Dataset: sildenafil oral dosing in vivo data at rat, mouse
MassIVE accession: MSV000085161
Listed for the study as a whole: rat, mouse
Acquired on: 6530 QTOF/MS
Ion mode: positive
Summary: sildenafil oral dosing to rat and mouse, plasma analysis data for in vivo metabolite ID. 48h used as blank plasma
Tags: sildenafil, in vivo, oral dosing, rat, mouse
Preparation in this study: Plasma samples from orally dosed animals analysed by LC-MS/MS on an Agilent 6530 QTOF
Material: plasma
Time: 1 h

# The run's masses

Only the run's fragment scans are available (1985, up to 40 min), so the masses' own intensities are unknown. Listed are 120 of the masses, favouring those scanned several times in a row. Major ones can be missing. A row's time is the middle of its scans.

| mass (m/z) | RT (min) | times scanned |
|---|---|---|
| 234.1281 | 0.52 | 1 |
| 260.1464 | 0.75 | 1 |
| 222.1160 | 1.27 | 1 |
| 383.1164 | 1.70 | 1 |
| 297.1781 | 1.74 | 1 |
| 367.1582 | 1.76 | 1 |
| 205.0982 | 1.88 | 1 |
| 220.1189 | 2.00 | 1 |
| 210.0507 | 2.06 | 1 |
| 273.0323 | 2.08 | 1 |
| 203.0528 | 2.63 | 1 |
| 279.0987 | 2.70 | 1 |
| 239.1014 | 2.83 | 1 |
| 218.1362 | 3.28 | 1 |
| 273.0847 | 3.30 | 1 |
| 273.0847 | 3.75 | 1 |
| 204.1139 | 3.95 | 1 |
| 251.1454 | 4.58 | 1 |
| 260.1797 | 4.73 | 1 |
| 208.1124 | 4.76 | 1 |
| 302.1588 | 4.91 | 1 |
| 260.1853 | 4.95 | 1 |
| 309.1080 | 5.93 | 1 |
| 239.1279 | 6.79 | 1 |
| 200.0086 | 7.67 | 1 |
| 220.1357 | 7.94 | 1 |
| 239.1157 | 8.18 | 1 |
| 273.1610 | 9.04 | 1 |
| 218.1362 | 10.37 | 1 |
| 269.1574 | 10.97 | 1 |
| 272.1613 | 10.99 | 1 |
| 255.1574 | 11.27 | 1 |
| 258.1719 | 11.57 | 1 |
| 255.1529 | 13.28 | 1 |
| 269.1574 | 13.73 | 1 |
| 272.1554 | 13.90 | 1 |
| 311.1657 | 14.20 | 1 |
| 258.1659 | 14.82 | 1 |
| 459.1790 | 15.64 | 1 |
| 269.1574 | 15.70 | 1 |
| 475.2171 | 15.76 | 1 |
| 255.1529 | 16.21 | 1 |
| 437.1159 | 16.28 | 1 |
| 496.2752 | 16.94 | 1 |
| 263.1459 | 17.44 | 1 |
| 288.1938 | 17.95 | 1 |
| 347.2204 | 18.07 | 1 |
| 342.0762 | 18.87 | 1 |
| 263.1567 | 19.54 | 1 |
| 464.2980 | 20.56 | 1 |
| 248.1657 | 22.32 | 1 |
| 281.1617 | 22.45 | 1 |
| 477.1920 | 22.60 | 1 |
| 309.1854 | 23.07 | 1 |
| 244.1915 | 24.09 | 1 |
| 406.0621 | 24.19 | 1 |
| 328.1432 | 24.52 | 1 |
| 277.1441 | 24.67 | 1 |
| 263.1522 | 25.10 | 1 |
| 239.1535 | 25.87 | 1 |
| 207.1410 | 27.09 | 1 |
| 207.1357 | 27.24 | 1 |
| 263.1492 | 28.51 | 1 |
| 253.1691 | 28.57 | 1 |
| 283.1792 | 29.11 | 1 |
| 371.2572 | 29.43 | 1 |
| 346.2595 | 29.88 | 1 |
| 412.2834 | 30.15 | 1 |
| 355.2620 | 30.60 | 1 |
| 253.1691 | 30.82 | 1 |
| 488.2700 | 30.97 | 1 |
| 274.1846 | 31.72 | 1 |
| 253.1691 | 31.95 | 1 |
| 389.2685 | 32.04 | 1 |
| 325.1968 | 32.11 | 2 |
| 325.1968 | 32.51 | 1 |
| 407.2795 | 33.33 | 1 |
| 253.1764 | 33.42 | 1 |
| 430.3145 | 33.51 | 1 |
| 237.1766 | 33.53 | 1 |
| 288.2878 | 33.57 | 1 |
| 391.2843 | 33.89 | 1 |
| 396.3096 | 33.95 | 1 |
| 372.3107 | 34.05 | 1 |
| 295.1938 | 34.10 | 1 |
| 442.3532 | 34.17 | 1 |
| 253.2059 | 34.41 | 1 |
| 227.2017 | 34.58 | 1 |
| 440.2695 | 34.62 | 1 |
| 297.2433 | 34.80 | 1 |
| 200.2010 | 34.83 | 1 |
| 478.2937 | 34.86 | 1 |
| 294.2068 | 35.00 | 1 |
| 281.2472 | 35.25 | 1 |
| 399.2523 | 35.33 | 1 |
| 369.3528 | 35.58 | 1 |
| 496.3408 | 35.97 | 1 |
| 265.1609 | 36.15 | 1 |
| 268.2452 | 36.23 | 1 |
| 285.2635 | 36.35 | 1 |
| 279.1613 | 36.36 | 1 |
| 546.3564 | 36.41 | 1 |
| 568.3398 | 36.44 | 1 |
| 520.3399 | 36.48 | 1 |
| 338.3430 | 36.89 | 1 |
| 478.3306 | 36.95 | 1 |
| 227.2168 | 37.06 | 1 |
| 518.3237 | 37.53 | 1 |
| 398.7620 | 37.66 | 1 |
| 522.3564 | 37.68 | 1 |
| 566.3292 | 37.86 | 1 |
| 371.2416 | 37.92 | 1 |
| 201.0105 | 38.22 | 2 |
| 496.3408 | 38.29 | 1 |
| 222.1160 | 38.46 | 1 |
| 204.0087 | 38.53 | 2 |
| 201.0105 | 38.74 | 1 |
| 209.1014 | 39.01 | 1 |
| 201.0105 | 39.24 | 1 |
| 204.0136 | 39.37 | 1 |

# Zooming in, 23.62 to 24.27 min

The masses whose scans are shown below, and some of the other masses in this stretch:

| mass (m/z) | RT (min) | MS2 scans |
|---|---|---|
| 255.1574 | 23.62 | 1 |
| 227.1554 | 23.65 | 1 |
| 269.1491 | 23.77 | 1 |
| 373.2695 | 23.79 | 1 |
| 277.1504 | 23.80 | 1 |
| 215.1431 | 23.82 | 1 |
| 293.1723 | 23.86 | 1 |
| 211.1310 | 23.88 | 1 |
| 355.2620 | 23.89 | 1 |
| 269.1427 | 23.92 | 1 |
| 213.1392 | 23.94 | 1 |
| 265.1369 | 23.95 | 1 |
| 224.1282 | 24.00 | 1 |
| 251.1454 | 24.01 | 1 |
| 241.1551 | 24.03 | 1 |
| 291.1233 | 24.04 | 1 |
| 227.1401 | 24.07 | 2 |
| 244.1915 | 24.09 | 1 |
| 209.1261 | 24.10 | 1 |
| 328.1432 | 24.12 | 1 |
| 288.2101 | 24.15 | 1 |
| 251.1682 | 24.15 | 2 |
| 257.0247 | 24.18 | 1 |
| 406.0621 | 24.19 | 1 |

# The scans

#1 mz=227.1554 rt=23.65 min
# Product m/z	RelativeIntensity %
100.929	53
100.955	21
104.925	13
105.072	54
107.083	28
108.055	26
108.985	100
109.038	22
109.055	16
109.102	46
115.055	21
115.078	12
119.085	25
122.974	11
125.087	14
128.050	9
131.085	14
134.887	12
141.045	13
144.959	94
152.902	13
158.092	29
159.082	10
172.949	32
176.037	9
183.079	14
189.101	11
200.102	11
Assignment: By mass alone: 141.045 C9H5N2+, 119.085 C9H11+, 115.055 C9H7+.

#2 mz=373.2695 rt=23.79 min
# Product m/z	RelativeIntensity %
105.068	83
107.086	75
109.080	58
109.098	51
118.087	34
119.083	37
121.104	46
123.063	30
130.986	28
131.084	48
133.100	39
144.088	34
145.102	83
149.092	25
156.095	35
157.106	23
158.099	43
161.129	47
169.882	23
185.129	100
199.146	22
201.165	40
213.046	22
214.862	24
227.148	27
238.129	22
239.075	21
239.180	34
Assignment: By mass alone: 149.092 C5H13N2O3+, 118.087 C5H12NO2+, 107.086 C8H11+.

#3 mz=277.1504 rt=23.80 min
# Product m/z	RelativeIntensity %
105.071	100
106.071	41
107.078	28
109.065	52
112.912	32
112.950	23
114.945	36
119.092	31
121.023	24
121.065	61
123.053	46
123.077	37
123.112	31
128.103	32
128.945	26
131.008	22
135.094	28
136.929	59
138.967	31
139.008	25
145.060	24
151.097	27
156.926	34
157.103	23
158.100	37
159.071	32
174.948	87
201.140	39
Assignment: By mass alone: 109.065 C7H9O+.

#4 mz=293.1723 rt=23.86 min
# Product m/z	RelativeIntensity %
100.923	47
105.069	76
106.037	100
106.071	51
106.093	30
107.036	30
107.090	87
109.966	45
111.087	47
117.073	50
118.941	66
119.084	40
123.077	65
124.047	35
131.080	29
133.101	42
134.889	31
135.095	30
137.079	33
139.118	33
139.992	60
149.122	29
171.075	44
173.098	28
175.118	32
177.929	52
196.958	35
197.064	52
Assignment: No annotation.

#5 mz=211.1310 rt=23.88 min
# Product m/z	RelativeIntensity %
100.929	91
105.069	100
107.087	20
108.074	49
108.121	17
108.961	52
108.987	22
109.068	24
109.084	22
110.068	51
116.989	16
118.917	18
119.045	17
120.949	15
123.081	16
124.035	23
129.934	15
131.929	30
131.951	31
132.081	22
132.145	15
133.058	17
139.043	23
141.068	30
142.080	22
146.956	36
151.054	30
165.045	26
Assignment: Ion formula probably C10H20NaO3+. Some main peaks are unassigned, so the spectrum may be mixed.

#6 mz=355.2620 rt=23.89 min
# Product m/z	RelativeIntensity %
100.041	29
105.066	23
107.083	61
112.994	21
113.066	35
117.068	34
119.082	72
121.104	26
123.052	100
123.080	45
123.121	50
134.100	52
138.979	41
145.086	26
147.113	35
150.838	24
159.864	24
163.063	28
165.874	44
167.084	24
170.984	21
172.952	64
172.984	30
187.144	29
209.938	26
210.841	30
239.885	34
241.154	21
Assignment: By mass alone: 147.113 C6H15N2O2+, 145.086 C7H13O3+, 119.082 C4H11N2O2+, 105.066 C3H9N2O2+.

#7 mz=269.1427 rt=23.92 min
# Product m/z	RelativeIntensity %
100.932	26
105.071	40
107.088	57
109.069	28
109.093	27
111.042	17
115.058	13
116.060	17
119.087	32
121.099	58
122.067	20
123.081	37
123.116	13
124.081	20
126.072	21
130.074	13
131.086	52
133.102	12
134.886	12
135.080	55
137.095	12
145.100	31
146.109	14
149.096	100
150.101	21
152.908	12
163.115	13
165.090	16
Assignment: By mass alone: 149.096 C10H13O+, 135.080 C9H11O+, 131.086 C10H11+.

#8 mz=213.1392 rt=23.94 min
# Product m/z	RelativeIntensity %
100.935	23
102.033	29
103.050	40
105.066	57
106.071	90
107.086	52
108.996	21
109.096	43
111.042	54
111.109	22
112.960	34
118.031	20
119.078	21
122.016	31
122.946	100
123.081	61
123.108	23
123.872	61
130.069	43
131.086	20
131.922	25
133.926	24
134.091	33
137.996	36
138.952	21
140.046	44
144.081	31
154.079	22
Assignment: Ion formula probably C14H17N2+. The call may need more than this one scan. Some main peaks are unassigned, so the spectrum may be mixed.

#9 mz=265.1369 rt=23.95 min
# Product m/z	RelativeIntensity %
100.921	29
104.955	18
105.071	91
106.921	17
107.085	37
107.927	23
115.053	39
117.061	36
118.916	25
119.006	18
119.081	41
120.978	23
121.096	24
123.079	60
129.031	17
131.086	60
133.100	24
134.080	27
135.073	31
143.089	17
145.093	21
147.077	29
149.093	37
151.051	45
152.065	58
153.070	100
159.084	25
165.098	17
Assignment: By mass alone: 131.086 C10H11+, 107.085 C8H11+.

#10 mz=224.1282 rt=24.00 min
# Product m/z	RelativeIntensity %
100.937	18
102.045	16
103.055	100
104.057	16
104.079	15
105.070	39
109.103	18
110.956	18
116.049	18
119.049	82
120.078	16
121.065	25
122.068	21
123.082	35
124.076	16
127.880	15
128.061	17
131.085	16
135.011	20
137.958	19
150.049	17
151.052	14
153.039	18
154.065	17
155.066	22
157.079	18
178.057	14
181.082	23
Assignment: Ion formula probably C12H18NO3+. Some main peaks are unassigned, so the spectrum may be mixed.

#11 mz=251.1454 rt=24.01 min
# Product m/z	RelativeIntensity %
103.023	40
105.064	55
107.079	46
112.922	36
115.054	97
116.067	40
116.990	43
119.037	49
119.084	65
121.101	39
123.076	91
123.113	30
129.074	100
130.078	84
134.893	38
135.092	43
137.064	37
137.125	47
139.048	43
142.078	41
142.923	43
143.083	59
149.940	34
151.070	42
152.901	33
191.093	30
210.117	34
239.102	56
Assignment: By mass alone: 121.101 C9H13+.

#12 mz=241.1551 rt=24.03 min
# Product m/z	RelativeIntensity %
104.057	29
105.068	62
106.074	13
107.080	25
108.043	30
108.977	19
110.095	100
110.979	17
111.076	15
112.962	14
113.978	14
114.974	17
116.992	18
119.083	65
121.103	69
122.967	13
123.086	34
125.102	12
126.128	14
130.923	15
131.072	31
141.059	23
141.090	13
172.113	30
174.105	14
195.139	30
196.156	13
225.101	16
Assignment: Ion formula probably C12H21N2O3+. Some main peaks are unassigned, so the spectrum may be mixed.

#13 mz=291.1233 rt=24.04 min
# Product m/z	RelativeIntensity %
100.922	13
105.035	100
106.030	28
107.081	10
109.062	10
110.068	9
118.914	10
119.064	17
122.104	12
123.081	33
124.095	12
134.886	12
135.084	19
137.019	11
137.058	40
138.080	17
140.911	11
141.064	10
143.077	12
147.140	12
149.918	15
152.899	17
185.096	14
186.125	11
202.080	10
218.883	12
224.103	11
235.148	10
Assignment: Ion formula probably C16H19O5+. Some main peaks are unassigned, so the spectrum may be mixed.

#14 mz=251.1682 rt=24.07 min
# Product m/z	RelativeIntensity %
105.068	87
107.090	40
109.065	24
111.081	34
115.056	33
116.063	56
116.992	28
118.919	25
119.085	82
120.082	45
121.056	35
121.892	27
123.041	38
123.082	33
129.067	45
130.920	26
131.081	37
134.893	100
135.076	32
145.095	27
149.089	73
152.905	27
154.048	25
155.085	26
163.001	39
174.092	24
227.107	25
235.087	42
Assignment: Not annotated.

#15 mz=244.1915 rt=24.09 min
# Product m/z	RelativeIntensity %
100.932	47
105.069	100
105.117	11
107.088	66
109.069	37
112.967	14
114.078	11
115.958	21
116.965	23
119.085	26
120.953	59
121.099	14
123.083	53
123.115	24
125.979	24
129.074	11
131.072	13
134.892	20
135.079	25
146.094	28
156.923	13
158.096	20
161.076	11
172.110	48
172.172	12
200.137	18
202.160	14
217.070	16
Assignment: Ion formula probably C13H26NO3+. Some main peaks are unassigned, so the spectrum may be mixed.

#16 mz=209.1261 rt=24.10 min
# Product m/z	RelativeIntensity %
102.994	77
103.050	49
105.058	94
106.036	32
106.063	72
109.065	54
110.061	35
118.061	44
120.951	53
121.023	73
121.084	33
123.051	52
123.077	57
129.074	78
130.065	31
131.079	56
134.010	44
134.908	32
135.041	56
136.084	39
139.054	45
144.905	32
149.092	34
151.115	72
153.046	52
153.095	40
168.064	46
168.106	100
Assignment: Neutral losses: C6H6 to 131.079. By mass alone: 103.050 C3H7N2O2+.

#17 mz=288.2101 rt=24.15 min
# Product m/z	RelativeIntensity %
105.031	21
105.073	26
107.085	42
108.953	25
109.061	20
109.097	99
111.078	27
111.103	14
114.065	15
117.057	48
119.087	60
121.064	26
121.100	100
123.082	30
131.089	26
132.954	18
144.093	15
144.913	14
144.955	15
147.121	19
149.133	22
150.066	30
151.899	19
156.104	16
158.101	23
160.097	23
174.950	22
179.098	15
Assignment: Unassigned.

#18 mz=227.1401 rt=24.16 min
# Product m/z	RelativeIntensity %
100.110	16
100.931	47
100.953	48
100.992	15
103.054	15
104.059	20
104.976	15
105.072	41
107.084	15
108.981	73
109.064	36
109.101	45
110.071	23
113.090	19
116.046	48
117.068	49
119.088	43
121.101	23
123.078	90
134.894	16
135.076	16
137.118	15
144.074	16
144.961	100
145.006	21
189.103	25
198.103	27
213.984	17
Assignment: By mass alone: 121.101 C9H13+.

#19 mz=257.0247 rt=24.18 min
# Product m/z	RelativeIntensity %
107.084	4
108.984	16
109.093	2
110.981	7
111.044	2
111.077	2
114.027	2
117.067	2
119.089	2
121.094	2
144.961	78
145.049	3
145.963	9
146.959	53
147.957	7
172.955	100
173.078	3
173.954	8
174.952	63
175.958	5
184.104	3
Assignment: Reads as inorganic or metal-containing ion. (p = 0.80)

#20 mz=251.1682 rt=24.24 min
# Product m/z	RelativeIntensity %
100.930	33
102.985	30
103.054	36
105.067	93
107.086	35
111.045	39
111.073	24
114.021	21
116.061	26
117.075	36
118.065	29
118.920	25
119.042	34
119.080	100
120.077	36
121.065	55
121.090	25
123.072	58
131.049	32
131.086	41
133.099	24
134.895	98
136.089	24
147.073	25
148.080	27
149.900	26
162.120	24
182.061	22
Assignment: No annotation.

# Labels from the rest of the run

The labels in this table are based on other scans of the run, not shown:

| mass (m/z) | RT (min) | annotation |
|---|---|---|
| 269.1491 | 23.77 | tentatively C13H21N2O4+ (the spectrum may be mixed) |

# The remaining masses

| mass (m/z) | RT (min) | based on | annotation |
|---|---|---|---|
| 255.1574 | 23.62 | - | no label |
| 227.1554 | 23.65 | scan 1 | no label |
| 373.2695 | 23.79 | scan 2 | no label |
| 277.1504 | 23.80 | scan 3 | no label |
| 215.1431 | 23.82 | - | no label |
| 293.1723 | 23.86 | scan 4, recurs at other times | no label (perhaps background, or a peak's tail) |
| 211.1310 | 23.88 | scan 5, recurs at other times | tentatively C10H20NaO3+ (the spectrum may be mixed) (perhaps background, or a peak's tail) |
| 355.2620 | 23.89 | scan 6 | no label |
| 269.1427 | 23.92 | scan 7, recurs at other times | no label (perhaps background, or a peak's tail) |
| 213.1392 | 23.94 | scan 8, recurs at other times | tentatively C14H17N2+ (the spectrum may be mixed) (perhaps background, or a peak's tail) |
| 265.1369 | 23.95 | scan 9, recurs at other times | no label (perhaps background, or a peak's tail) |
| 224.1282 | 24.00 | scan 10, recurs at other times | tentatively C12H18NO3+ (the spectrum may be mixed) (perhaps background, or a peak's tail) |
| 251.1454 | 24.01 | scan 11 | no label |
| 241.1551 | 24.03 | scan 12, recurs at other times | tentatively C12H21N2O3+ (the spectrum may be mixed) (perhaps background, or a peak's tail) |
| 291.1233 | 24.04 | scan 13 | tentatively C16H19O5+ (the spectrum may be mixed) |
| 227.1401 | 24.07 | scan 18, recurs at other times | no label (perhaps background, or a peak's tail) |
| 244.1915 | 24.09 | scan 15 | tentatively C13H26NO3+ (the spectrum may be mixed) |
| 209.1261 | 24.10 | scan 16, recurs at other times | no label (perhaps background, or a peak's tail) |
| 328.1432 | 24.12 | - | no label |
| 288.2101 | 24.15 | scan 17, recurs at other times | no label (perhaps background, or a peak's tail) |
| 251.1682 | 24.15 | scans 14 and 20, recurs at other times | no label (perhaps background, or a peak's tail) |
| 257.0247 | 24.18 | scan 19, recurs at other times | probably an inorganic or metal-containing ion (perhaps background, or a peak's tail) |
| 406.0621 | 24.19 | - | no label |